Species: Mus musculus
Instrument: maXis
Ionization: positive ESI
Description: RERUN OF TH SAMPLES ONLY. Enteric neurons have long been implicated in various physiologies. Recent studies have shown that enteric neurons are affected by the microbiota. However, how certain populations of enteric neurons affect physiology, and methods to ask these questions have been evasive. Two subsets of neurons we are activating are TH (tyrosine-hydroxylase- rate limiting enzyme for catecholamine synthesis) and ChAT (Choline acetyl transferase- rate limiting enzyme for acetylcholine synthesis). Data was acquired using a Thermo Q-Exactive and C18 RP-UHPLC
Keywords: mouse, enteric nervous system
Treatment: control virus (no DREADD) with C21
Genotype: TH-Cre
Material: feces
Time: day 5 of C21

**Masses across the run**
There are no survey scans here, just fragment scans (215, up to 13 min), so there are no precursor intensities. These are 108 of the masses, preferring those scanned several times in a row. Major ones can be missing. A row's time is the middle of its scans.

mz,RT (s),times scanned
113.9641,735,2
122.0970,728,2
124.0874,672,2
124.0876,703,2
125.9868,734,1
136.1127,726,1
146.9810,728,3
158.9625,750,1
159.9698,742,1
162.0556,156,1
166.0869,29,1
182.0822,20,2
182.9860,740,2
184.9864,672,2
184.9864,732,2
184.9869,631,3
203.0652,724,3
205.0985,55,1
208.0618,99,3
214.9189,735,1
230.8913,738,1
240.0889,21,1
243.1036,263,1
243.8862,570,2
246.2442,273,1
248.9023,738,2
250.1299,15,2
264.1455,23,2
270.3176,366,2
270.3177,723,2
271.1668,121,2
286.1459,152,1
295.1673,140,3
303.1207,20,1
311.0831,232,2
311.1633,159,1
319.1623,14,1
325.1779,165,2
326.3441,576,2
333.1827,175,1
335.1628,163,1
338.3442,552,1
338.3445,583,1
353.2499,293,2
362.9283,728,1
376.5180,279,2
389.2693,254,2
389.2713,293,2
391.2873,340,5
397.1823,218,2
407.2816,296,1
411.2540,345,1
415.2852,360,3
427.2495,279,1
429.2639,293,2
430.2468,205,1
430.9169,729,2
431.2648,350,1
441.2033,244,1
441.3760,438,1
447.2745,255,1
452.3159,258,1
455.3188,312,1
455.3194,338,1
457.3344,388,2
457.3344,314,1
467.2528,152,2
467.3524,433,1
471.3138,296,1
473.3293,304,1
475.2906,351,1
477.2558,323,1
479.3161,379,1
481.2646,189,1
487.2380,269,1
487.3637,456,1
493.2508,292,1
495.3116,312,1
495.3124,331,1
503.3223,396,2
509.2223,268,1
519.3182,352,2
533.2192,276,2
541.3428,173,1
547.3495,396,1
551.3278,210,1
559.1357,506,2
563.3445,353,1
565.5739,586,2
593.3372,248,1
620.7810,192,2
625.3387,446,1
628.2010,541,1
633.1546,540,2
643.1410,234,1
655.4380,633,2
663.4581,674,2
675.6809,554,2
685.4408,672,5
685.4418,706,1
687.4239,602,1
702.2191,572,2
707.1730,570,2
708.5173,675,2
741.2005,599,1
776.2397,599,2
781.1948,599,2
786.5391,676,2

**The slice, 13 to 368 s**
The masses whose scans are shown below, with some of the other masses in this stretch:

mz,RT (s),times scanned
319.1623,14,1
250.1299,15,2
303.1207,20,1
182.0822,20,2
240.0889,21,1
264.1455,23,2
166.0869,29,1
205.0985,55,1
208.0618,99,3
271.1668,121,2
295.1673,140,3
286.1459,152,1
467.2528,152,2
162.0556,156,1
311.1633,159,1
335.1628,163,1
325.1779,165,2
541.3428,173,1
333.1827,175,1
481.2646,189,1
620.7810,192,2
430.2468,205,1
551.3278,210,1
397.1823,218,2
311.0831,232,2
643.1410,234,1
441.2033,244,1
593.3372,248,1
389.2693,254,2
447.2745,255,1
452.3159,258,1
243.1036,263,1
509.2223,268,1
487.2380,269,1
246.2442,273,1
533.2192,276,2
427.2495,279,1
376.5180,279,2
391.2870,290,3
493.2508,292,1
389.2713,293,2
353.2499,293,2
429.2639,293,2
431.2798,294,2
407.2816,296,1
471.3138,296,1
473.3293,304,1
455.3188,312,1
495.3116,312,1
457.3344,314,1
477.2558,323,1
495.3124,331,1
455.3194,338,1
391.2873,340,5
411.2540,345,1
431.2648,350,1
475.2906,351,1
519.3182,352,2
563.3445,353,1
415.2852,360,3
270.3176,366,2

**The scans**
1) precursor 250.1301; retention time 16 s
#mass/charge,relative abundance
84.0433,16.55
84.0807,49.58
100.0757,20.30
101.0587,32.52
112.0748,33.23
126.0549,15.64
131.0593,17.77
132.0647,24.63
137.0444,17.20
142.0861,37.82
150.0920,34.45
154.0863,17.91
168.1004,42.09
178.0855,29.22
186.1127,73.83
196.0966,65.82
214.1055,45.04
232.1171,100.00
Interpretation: Likely formula C10H19NO6 ([M+H]+, ion C10H20NO6+). (p = 0.93).
Peaks:
  m/z 232.1171 C10H18NO5+ loss of H2O
  m/z 196.0966 C10H14NO3+ loss of 3 H2O
  m/z 186.1127 C9H16NO3+ loss of CH2O2 + H2O
  m/z 178.0855 C10H12NO2+
  m/z 154.0863 C8H12NO2+
  m/z 142.0861 C7H12NO2+
  m/z 137.0444 C4H9O5+
  m/z 132.0647 C5H10NO3+
  m/z 126.0549 C6H8NO2+
  m/z 112.0748 C6H10NO+
  m/z 101.0587 C5H9O2+
  m/z 100.0757 C5H10NO+
  m/z 84.0807 C5H10N+
  m/z 84.0433 C4H6NO+
Candidates for C10H19NO6 [M+H]+, with the chance of each:
  6% O=C(O)CCCCNCC(=O)C(O)C(O)CO (in silico)
  5% O=C(O)CCCCNCC1(O)OCC(O)C1O
  89% not listed

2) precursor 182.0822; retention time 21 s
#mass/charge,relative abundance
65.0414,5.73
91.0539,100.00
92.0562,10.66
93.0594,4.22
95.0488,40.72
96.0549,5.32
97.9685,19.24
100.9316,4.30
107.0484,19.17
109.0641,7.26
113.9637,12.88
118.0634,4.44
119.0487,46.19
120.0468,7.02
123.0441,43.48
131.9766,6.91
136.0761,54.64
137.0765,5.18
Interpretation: C9H11NO3, [M+H]+: Tyrosine or an isomer (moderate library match). NC(Cc1ccc(O)cc1)C(=O)O The isomer 3-Hydroxyphenylalanine (NC(Cc1cccc(O)c1)C(=O)O) fits about as well. (Organic acids and derivatives / Carboxylic acids and derivatives).
Peaks:
  m/z 136.0761 C8H10NO+ loss of CH2O2
  m/z 123.0441 C7H7O2+ loss of C2H5NO
  m/z 119.0487 C8H7O+ loss of CH5NO2
  m/z 109.0641 C7H9O+ loss of C2H3NO2
  m/z 107.0484 C7H7O+ loss of C2H5NO2
  m/z 95.0488 C6H7O+ loss of C3H5NO2
  m/z 91.0539 C7H7+ loss of C2H5NO3

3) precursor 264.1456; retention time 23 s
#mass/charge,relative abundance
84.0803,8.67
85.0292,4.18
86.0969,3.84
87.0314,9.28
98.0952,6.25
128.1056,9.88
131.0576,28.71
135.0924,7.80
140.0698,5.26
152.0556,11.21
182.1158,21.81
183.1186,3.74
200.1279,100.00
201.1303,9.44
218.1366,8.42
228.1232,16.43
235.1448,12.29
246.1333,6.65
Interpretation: Likely formula C11H21NO6 ([M+H]+, ion C11H22NO6+). (p = 0.95).
Peaks:
  m/z 246.1333 C11H20NO5+ loss of H2O
  m/z 228.1232 C11H18NO4+ loss of 2 H2O
  m/z 200.1279 C10H18NO3+ loss of CH2O2 + H2O
  m/z 152.0556 C4H10NO5+
  m/z 140.0698 C7H10NO2+
  m/z 84.0803 C5H10N+
Candidates for C11H21NO6 [M+H]+, with the chance of each:
  19% CC(C)CC(NCC(=O)C(O)C(O)CO)C(=O)O
  16% CC(C)CC(NCC1(O)OCC(O)C1O)C(=O)O (in silico)
  65% not listed

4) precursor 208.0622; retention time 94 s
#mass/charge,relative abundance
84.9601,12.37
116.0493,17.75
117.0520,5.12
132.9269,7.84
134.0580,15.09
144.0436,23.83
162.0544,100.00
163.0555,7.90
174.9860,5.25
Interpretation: Likely formula C10H9NO4 ([M+H]+, ion C10H10NO4+). (p = 0.98). Class: Indoles and derivatives.
Peaks:
  m/z 162.0544 C9H8NO2+ loss of CH2O2
  m/z 144.0436 C9H6NO+ loss of CH2O2 + H2O
  m/z 116.0493 C8H6N+ loss of C2H4O4
Candidates for C10H9NO4 [M+H]+, with the chance of each:
  14% 2-(7-hydroxy-2-oxo-1,3-dihydroindol-3-yl)acetic acid, O=C(O)CC1C(=O)Nc2c(O)cccc21
  5% 2-(6-hydroxy-2-oxo-1,3-dihydroindol-3-yl)acetic acid, O=C(O)CC1C(=O)Nc2cc(O)ccc21
  3% 2-(5-hydroxy-2-oxo-1,3-dihydroindol-3-yl)acetic acid, O=C(O)CC1C(=O)Nc2ccc(O)cc21 (in silico)
  78% not listed

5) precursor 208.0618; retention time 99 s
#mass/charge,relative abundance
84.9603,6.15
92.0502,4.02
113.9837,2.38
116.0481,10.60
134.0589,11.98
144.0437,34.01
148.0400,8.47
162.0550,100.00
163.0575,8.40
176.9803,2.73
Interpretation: Likely formula C10H9NO4 ([M+H]+, ion C10H10NO4+). (p = 0.99). Class: Indoles and derivatives.
Peaks:
  m/z 162.0550 C9H8NO2+ loss of CH2O2
  m/z 144.0437 C9H6NO+ loss of CH2O2 + H2O
  m/z 134.0589 C8H8NO+ loss of C2H2O3
  m/z 92.0502 C6H6N+
Candidates for C10H9NO4 [M+H]+, with the chance of each:
  14% 2-(7-hydroxy-2-oxo-1,3-dihydroindol-3-yl)acetic acid, O=C(O)CC1C(=O)Nc2c(O)cccc21
  5% 2-(6-hydroxy-2-oxo-1,3-dihydroindol-3-yl)acetic acid, O=C(O)CC1C(=O)Nc2cc(O)ccc21
  3% 2-(5-hydroxy-2-oxo-1,3-dihydroindol-3-yl)acetic acid, O=C(O)CC1C(=O)Nc2ccc(O)cc21 (in silico)
  78% not listed

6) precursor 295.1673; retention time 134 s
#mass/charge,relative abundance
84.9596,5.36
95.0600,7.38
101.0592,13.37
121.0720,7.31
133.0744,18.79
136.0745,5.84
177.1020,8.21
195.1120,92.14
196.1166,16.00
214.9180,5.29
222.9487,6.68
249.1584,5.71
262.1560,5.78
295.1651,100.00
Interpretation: Composition C15H23N2O4+; not identified further. (p = 1.00).
Peaks:
  m/z 295.1651 precursor
  m/z 249.1584 C14H21N2O2+ loss of CH2O2
  m/z 195.1120 C10H15N2O2+
  m/z 177.1020 C10H13N2O+
  m/z 136.0745 C8H10NO+
  m/z 101.0592 C5H9O2+
  m/z 95.0600 C5H7N2+

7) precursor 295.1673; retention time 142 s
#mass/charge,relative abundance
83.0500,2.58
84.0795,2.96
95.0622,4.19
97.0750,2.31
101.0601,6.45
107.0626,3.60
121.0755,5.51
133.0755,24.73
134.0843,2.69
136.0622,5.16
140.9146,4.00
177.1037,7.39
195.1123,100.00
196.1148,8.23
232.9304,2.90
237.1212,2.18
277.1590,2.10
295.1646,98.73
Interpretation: Tentative composition C15H23N2O4+. (p = 0.61).
Peaks:
  m/z 295.1646 precursor
  m/z 195.1123 C10H15N2O2+
  m/z 133.0755 C8H9N2+
  m/z 121.0755 C7H9N2+
  m/z 101.0601 C5H9O2+

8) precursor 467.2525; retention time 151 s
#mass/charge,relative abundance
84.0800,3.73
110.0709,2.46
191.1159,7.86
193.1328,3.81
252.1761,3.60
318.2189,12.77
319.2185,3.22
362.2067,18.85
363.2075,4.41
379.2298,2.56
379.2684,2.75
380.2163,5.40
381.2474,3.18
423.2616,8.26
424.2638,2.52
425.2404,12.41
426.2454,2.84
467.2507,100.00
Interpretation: Tentative composition C22H35N4O7+. (p = 0.58).
Peaks:
  m/z 467.2507 precursor
  m/z 423.2616 C21H35N4O5+ loss of CO2
  m/z 381.2474 C19H33N4O4+ loss of C3H2O3
  m/z 380.2163 C19H30N3O5+ loss of C3H5NO2
  m/z 379.2684 C20H35N4O3+ loss of C2O4
  m/z 362.2067 C19H28N3O4+
  m/z 318.2189 C20H30O3+•
  m/z 193.1328 C11H17N2O+
  m/z 110.0709 C5H8N3+
  m/z 84.0800 C5H10N+
Candidates for C22H34N4O7 [M+H]+, with the chance of each:
  23% CC(=O)NC(CCCCN=c1ccn(CCCCC(NC(C)=O)C(=O)O)c(C)c1O)C(=O)O
  77% not listed

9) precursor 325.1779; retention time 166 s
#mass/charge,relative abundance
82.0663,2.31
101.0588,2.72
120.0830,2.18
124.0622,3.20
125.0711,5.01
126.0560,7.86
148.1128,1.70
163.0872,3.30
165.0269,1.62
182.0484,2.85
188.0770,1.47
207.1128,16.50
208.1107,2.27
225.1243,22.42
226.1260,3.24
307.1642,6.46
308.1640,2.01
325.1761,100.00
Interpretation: Likely formula C16H24N2O5 ([M+H]+, ion C16H25N2O5+). This scan alone may not settle the call. (p = 0.73).
Peaks:
  m/z 325.1761 precursor
  m/z 307.1642 C16H23N2O4+ loss of H2O
  m/z 208.1107 C15H14N+
  m/z 207.1128 C11H15N2O2+
  m/z 163.0872 C9H11N2O+
  m/z 125.0711 C6H9N2O+
  m/z 124.0622 C6H8N2O+•
  m/z 101.0588 C5H9O2+

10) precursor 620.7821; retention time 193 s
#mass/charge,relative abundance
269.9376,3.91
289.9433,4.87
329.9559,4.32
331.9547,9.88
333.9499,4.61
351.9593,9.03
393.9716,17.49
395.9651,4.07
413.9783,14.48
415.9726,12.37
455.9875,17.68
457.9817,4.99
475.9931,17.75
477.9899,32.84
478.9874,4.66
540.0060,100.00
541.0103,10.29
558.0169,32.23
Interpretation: Reads as inorganic or metal-containing ion. This scan alone may not settle the call. (p = 0.65)

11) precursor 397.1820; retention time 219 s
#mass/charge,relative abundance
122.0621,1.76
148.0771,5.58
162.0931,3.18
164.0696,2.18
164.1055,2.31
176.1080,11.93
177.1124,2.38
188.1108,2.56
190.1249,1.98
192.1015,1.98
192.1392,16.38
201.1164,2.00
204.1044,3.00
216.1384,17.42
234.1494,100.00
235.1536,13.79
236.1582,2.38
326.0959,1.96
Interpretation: Tentative composition C19H29N2O5S+. (p = 0.56).
Peaks:
  m/z 234.1494 C14H20NO2+
  m/z 216.1384 C14H18NO+

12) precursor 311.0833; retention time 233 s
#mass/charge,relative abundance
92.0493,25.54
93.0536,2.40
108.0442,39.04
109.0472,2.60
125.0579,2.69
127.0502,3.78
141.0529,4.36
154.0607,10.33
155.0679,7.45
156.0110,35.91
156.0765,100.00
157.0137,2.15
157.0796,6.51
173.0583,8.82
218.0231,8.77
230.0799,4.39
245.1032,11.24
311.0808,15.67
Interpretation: [M+H]+ of C12H14N4O4S, probably Sulfadimethoxine, COc1cc(NS(=O)(=O)c2ccc(N)cc2)nc(OC)n1. (p = 0.79).
Peaks:
  m/z 311.0808 precursor
  m/z 245.1032 C12H13N4O2+ loss of H2O2S
  m/z 218.0231 C6H8N3O4S+ (piece *S(=O)(=O)Nc1cc(OC)nc(OC)n1)
  m/z 156.0765 C6H10N3O2+ (piece *Nc1cc(OC)nc(OC)n1)
  m/z 156.0110 C6H6NO2S+ (piece *S(=O)(=O)c1ccc(N)cc1)
  m/z 154.0607 C6H8N3O2+ (piece *Nc1cc(OC)nc(OC)n1)
  m/z 108.0442 C6H6NO+
  m/z 92.0493 C6H6N+ (piece *c1ccc(N)cc1)
Candidates for C12H14N4O4S [M+H]+, with the chance of each:
  79% Sulfadimethoxine, COc1cc(NS(=O)(=O)c2ccc(N)cc2)nc(OC)n1
  9% sulphamoprine, COc1cc(OC)nc(NS(=O)(=O)c2ccc(N)cc2)n1
  5% Sulfadoxine, COc1ncnc(NS(=O)(=O)c2ccc(N)cc2)c1OC
  7% not listed

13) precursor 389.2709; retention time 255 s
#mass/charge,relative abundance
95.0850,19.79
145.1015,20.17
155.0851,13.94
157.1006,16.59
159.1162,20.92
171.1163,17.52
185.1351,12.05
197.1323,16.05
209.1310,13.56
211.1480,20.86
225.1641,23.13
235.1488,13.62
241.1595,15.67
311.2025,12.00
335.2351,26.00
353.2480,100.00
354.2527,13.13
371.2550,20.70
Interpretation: Composition C24H37O4+; not identified further. (p = 1.00). Class: Steroids and steroid derivatives.
Peaks:
  m/z 371.2550 C24H35O3+ loss of H2O
  m/z 353.2480 C24H33O2+ loss of 2 H2O
  m/z 335.2351 C24H31O+ loss of 3 H2O
  m/z 241.1595 C17H21O+
  m/z 225.1641 C17H21+
  m/z 211.1480 C16H19+
  m/z 209.1310 C16H17+
  m/z 197.1323 C15H17+
  m/z 171.1163 C13H15+
  m/z 159.1162 C12H15+
  m/z 157.1006 C12H13+
  m/z 155.0851 C12H11+
  m/z 145.1015 C11H13+
  m/z 95.0850 C7H11+

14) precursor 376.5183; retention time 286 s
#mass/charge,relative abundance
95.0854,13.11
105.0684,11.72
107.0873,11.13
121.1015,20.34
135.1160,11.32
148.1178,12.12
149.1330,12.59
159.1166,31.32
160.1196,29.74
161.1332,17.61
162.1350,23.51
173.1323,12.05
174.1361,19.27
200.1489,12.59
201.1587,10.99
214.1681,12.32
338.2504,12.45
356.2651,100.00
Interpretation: By mass alone: 173.1323 C13H17+, 159.1166 C12H15+, 149.1330 C11H17+, 135.1160 C10H15+, 121.1015 C9H13+, 95.0854 C7H11+. No formula scored well. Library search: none.

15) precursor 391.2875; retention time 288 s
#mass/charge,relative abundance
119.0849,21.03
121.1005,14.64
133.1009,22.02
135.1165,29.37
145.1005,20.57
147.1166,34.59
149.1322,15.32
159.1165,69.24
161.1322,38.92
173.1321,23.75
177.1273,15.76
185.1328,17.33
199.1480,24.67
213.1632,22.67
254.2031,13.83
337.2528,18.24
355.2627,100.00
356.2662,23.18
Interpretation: Likely formula C24H38O4 ([M+H]+, ion C24H39O4+). (p = 0.81). Class: Steroids and steroid derivatives.
Peaks:
  m/z 355.2627 C24H35O2+ loss of 2 H2O
  m/z 337.2528 C24H33O+ loss of 3 H2O
  m/z 254.2031 C19H26+•
  m/z 213.1632 C16H21+
  m/z 199.1480 C15H19+
  m/z 185.1328 C14H17+
  m/z 177.1273 C12H17O+
  m/z 173.1321 C13H17+
  m/z 161.1322 C12H17+
  m/z 159.1165 C12H15+
  m/z 149.1322 C11H17+
  m/z 147.1166 C11H15+
  m/z 145.1005 C11H13+
  m/z 135.1165 C10H15+
  m/z 133.1009 C10H13+
  m/z 121.1005 C9H13+
  m/z 119.0849 C9H11+
Candidates, with the chance of each:
  16% CC(CCC(=O)O)C1CCC2C3CC(=O)C4CC(O)CCC4(C)C3CCC12C as [M+H]+
  6% 3beta,7beta-Dihydroxychol-5-en-24-oic Acid, CC(CCC(=O)O)C1CCC2C3C(O)C=C4CC(O)CCC4(C)C3CCC12C as [M+H]+
  4% Muricholic acid, CC(CCC(=O)O)C1CCC2C3C(O)C(O)C4CC(O)CCC4(C)C3CCC12C as [M+H-H2O]+
  4% 12alpha-hydroxy-3-oxo-5beta-cholan-24-oate, CC(CCC(=O)O)C1CCC2C3CCC4CC(=O)CCC4(C)C3CC(O)C12C as [M+H]+
  70% not listed

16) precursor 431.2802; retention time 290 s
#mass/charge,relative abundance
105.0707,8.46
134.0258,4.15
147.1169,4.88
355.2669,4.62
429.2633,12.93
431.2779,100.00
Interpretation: Tentative composition C24H40NaO5+.

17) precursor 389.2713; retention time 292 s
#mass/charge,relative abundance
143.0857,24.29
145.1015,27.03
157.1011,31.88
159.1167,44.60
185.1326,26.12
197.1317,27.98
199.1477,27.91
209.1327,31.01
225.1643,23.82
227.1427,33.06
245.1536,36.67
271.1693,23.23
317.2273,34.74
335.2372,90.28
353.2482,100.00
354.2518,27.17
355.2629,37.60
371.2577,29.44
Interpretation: Composition C24H37O4+; not identified further. (p = 1.00). Class: Steroids and steroid derivatives.
Peaks:
  m/z 371.2577 C24H35O3+ loss of H2O
  m/z 353.2482 C24H33O2+ loss of 2 H2O
  m/z 335.2372 C24H31O+ loss of 3 H2O
  m/z 317.2273 C24H29+
  m/z 271.1693 C18H23O2+
  m/z 245.1536 C16H21O2+
  m/z 227.1427 C16H19O+
  m/z 225.1643 C17H21+
  m/z 209.1327 C16H17+
  m/z 199.1477 C15H19+
  m/z 197.1317 C15H17+
  m/z 185.1326 C14H17+
  m/z 159.1167 C12H15+
  m/z 157.1011 C12H13+
  m/z 145.1015 C11H13+
  m/z 143.0857 C11H11+
Candidates, with the chance of each:
  27% 3,12-Diketocholanic acid, CC(CCC(=O)O)C1CCC2C3CCC4CC(=O)CCC4(C)C3CC(=O)C12C as [M+H]+
  6% CC(CCC(=O)O)C1CCC2C3C(=O)C(O)C4CC(O)CCC4(C)C3CCC12C as [M+H-H2O]+
  4% 7-Ketodeoxycholic acid, CC(CCC(=O)O)C1CCC2C3C(=O)CC4CC(O)CCC4(C)C3CC(O)C12C as [M+H-H2O]+
  3% 3,7-Diketocholanic acid, CC(CCC(=O)O)C1CCC2C3C(=O)CC4CC(=O)CCC4(C)C3CCC12C as [M+H]+
  3% CC(CCC(=O)O)C1CCC2C3C(=O)CC4CC(O)CCC4(C)C3C(O)CC12C as [M+H-H2O]+
  57% not listed

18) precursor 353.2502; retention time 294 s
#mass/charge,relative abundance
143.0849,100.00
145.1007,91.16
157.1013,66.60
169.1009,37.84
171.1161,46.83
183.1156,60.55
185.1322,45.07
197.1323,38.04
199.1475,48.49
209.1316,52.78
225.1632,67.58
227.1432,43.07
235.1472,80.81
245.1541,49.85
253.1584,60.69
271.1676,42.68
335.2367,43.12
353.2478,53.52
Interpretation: Composition C24H33O2+; not identified further. (p = 1.00). Class: Steroids and steroid derivatives. Possibly formed in the source.
Peaks:
  m/z 353.2478 precursor
  m/z 335.2367 C24H31O+ loss of H2O
  m/z 271.1676 C18H23O2+ loss of C6H10
  m/z 253.1584 C18H21O+
  m/z 245.1541 C16H21O2+
  m/z 235.1472 C18H19+
  m/z 227.1432 C16H19O+
  m/z 225.1632 C17H21+
  m/z 209.1316 C16H17+
  m/z 199.1475 C15H19+
  m/z 197.1323 C15H17+
  m/z 185.1322 C14H17+
  m/z 183.1156 C14H15+
  m/z 171.1161 C13H15+
  m/z 169.1009 C13H13+
  m/z 157.1013 C12H13+
  m/z 145.1007 C11H13+
  m/z 143.0849 C11H11+

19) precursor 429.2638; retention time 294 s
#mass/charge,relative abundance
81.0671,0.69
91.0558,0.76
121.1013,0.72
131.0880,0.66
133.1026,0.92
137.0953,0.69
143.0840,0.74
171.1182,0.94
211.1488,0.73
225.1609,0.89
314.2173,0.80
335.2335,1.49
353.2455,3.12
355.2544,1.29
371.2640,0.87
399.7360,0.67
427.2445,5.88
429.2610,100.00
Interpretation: Composition C24H38NaO5+; not identified further.

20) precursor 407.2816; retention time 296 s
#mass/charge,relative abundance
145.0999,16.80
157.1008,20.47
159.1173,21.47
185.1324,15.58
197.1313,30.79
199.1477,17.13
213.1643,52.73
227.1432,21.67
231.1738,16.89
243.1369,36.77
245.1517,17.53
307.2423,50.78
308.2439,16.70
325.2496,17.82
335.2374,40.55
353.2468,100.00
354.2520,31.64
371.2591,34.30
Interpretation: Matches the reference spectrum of 3-alpha-7-beta-12-keto. Formula C24H38O5, ion [M+H]+, structure C1CC2(C)C(CC1O)CC(O)C1C2CC(=O)C2(C)C(C(C)CCC(=O)O)CCC12. Compound class: Steroids and steroid derivatives.
Peaks:
  m/z 371.2591 C24H35O3+ loss of 2 H2O
  m/z 353.2468 C24H33O2+ loss of 3 H2O
  m/z 335.2374 C24H31O+
  m/z 307.2423 C23H31+
  m/z 245.1517 C16H21O2+
  m/z 231.1738 C16H23O+
  m/z 213.1643 C16H21+
  m/z 199.1477 C15H19+
  m/z 197.1313 C15H17+
  m/z 185.1324 C14H17+
  m/z 159.1173 C12H15+
  m/z 157.1008 C12H13+
  m/z 145.0999 C11H13+

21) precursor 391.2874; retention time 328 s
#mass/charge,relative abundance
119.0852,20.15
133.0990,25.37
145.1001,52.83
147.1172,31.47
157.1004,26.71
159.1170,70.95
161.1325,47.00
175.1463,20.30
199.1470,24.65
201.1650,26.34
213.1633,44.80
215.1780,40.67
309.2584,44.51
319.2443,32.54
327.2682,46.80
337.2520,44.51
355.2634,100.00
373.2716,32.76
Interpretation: Likely formula C24H38O4 ([M+H]+, ion C24H39O4+). (p = 0.77).
Peaks:
  m/z 373.2716 C24H37O3+ loss of H2O
  m/z 355.2634 C24H35O2+ loss of 2 H2O
  m/z 337.2520 C24H33O+ loss of 3 H2O
  m/z 327.2682 C23H35O+ loss of CH2O2 + H2O
  m/z 309.2584 C23H33+
  m/z 215.1780 C16H23+
  m/z 213.1633 C16H21+
  m/z 199.1470 C15H19+
  m/z 161.1325 C12H17+
  m/z 159.1170 C12H15+
  m/z 157.1004 C12H13+
  m/z 147.1172 C11H15+
  m/z 145.1001 C11H13+
  m/z 119.0852 C9H11+
Candidates, with the chance of each:
  16% CC(CCC(=O)O)C1CCC2C3CC(=O)C4CC(O)CCC4(C)C3CCC12C as [M+H]+
  6% 3beta,7beta-Dihydroxychol-5-en-24-oic Acid, CC(CCC(=O)O)C1CCC2C3C(O)C=C4CC(O)CCC4(C)C3CCC12C as [M+H]+
  4% Muricholic acid, CC(CCC(=O)O)C1CCC2C3C(O)C(O)C4CC(O)CCC4(C)C3CCC12C as [M+H-H2O]+
  4% 12alpha-hydroxy-3-oxo-5beta-cholan-24-oate, CC(CCC(=O)O)C1CCC2C3CCC4CC(=O)CCC4(C)C3CC(O)C12C as [M+H]+
  70% not listed

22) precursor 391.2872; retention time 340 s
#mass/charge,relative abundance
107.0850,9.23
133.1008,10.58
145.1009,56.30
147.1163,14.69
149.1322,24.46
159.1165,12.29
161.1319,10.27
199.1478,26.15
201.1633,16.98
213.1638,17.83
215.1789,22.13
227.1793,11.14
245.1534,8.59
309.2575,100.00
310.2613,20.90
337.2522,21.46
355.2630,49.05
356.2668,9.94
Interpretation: C24H38O4, seen as [M+H]+. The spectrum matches 12-Ketolithocholic acid, CC(CCC(=O)O)C1CCC2C3CCC4CC(O)CCC4(C)C3CC(=O)C12C (MSI level 2). (Steroids and steroid derivatives).
Peaks:
  m/z 355.2630 C24H35O2+ loss of 2 H2O
  m/z 337.2522 C24H33O+ loss of 3 H2O
  m/z 309.2575 C23H33+
  m/z 245.1534 C16H21O2+
  m/z 227.1793 C17H23+
  m/z 215.1789 C16H23+
  m/z 213.1638 C16H21+
  m/z 201.1633 C15H21+
  m/z 199.1478 C15H19+
  m/z 161.1319 C12H17+
  m/z 159.1165 C12H15+
  m/z 149.1322 C11H17+
  m/z 147.1163 C11H15+
  m/z 145.1009 C11H13+
  m/z 133.1008 C10H13+
  m/z 107.0850 C8H11+

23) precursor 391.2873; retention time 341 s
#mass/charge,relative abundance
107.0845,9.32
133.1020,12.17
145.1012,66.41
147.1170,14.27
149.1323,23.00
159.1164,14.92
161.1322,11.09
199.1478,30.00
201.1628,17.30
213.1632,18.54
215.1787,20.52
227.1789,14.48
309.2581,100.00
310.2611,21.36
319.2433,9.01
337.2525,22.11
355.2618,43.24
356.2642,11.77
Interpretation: C24H38O4, seen as [M+H]+. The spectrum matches 12-Ketolithocholic acid, CC12CCC(O)CC1CCC1C2CC(=O)C2(C)C(C(C)CCC(=O)O)CCC12 (MSI level 2).
Peaks:
  m/z 355.2618 C24H35O2+ loss of 2 H2O
  m/z 337.2525 C24H33O+ loss of 3 H2O
  m/z 309.2581 C23H33+
  m/z 227.1789 C17H23+
  m/z 215.1787 C16H23+
  m/z 213.1632 C16H21+
  m/z 201.1628 C15H21+
  m/z 199.1478 C15H19+
  m/z 161.1322 C12H17+
  m/z 159.1164 C12H15+
  m/z 149.1323 C11H17+
  m/z 147.1170 C11H15+
  m/z 145.1012 C11H13+
  m/z 107.0845 C8H11+

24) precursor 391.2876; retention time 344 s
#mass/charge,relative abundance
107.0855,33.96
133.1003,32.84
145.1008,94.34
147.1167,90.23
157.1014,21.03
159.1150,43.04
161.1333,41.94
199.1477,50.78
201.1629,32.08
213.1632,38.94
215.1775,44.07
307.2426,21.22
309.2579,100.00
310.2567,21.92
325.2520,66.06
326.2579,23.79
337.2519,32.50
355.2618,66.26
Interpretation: Formula C24H38O4, ion [M+H]+. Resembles 12-Ketolithocholic acid (CC(CCC(=O)O)C1CCC2C3CCC4CC(O)CCC4(C)C3CC(=O)C12C) but not peak for peak; possibly an isomer. Class: Lipids and lipid-like molecules / Steroids and steroid derivatives.
Peaks:
  m/z 355.2618 C24H35O2+ loss of 2 H2O
  m/z 337.2519 C24H33O+ loss of 3 H2O
  m/z 309.2579 C23H33+
  m/z 213.1632 C16H21+
  m/z 201.1629 C15H21+
  m/z 199.1477 C15H19+
  m/z 157.1014 C12H13+
  m/z 147.1167 C11H15+
  m/z 145.1008 C11H13+
  m/z 133.1003 C10H13+
  m/z 107.0855 C8H11+

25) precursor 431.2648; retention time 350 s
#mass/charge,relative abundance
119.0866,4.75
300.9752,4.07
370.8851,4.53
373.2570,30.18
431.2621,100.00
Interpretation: Likely formula C20H40O8 ([M+Na]+, ion C20H40NaO8+). This scan alone may not settle the call. (p = 0.87).
Candidates for C20H40O8 [M+Na]+, with the chance of each:
  37% CCCCCCCCOCCOCCOCCOCCOCCOCC(=O)O
  63% not listed

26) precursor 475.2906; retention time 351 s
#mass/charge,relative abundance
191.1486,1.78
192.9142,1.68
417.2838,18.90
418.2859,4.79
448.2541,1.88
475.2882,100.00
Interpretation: [M+Na]+ of C22H44O9; best candidate, uncertain: CCCCCCCCOCCOCCOCCOCCOCCOCCOCC(=O)O. This scan alone may not settle the call. (p = 0.57).
Candidates for C22H44O9 [M+Na]+, with the chance of each:
  57% CCCCCCCCOCCOCCOCCOCCOCCOCCOCC(=O)O
  43% not listed

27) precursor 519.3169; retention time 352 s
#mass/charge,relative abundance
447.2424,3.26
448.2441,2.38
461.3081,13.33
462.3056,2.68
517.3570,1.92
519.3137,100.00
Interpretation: [M+Na]+ of C24H48O10, probably CCCCCCCCOCCOCCOCCOCCOCCOCCOCCOCC(=O)O. (p = 0.72). Class: Carboxylic acids and derivatives.
Candidates for C24H48O10 [M+Na]+, with the chance of each:
  72% CCCCCCCCOCCOCCOCCOCCOCCOCCOCCOCC(=O)O
  28% not listed

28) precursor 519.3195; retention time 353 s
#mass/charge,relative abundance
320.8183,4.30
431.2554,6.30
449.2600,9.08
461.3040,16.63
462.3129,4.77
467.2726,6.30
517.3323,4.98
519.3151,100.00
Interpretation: Tentative composition C24H48NaO10+. This scan alone may not settle the call.

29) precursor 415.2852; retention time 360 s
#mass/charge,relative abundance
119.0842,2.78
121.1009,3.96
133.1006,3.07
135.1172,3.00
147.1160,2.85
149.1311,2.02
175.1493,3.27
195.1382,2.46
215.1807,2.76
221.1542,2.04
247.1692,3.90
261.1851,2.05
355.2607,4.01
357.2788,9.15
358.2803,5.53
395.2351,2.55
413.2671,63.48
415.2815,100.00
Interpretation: Composition C24H40NaO4+; not identified further.

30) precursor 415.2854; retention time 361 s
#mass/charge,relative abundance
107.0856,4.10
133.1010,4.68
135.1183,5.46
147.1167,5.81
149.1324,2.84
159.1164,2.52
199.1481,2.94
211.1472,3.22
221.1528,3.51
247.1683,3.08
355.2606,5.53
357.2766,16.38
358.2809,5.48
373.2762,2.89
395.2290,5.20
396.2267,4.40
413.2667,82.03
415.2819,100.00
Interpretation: Composition C24H40NaO4+; not identified further.

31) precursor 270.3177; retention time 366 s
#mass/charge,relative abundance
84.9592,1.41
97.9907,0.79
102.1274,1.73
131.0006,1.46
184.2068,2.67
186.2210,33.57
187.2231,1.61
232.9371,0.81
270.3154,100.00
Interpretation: Composition C18H40N+; not identified further. (p = 1.00).
Peaks:
  m/z 270.3154 precursor
  m/z 186.2210 C12H28N+ loss of C6H12
  m/z 102.1274 C6H16N+

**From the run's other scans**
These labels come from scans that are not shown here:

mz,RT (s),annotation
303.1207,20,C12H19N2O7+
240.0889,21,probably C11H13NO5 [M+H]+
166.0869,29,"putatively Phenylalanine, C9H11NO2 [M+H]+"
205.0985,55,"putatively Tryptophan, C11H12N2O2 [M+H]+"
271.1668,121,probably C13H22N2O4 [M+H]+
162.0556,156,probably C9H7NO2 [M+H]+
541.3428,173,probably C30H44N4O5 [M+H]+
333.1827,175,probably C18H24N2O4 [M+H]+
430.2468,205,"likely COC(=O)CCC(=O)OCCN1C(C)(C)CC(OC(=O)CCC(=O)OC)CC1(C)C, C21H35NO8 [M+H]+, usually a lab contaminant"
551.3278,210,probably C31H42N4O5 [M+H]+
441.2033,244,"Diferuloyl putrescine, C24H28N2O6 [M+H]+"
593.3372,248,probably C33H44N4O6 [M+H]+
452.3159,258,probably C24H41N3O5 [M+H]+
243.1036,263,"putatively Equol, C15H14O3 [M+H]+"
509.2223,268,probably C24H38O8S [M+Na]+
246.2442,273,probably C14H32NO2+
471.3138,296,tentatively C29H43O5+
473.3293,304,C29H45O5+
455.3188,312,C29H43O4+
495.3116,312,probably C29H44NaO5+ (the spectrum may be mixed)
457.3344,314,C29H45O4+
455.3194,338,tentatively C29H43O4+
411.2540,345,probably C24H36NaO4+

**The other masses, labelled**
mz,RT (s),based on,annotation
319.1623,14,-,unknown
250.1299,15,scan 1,probably C10H19NO6 [M+H]+
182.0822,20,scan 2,"tentatively Tyrosine or an isomer, C9H11NO3 [M+H]+"
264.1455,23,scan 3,probably C11H21NO6 [M+H]+
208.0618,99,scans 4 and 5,probably C10H9NO4 [M+H]+
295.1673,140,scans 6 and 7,C15H23N2O4+
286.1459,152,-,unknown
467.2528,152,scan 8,tentatively C22H35N4O7+
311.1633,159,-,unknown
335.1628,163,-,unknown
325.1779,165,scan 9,probably C16H24N2O5 [M+H]+
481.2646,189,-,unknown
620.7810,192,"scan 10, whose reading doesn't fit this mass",unknown
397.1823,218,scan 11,tentatively C19H29N2O5S+
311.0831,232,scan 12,"likely Sulfadimethoxine, C12H14N4O4S [M+H]+, often an added standard"
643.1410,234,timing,"probably [2M+Na]+ of the molecule that gives 311.0831 (likely Sulfadimethoxine), often an added standard"
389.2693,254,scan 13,C24H37O4+
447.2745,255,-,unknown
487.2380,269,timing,probably [M+H]+ of the molecule that gives 509.2223 (C24H38O8S)
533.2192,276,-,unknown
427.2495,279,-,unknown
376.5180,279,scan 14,unknown
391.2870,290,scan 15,probably C24H38O4 [M+H]+
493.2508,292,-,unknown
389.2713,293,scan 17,C24H37O4+
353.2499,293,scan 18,C24H33O2+
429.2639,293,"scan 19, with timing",probably [M+Na]+ of the molecule that gives 407.2816 (putatively 3-alpha-7-beta-12-keto)
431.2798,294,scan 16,tentatively C24H40NaO5+
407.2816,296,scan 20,"putatively 3-alpha-7-beta-12-keto, C24H38O5 [M+H]+"
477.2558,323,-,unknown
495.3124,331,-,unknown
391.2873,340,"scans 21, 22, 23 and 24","putatively 12-Ketolithocholic acid, C24H38O4 [M+H]+"
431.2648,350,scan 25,probably C20H40O8 [M+Na]+
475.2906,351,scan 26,"tentatively CCCCCCCCOCCOCCOCCOCCOCCOCCOCC(=O)O, C22H44O9 [M+Na]+, usually a lab contaminant"
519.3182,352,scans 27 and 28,"likely CCCCCCCCOCCOCCOCCOCCOCCOCCOCCOCC(=O)O, C24H48O10 [M+Na]+, usually a lab contaminant"
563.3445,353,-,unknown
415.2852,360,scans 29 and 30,probably C24H40NaO4+
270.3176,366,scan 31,C18H40N+

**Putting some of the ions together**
- At 232 s, 2 masses probably come from one molecule, likely Sulfadimethoxine (C12H14N4O4S), often an added standard: 311.0831 [M+H]+ and 643.1410 [2M+Na]+.
- At 268 s, 2 masses probably come from one molecule, C24H38O8S: 509.2223 [M+Na]+ and 487.2380 [M+H]+.
- At 296 s, 2 masses probably come from one molecule, putatively 3-alpha-7-beta-12-keto (C24H38O5): 407.2816 [M+H]+ and 429.2639 [M+Na]+.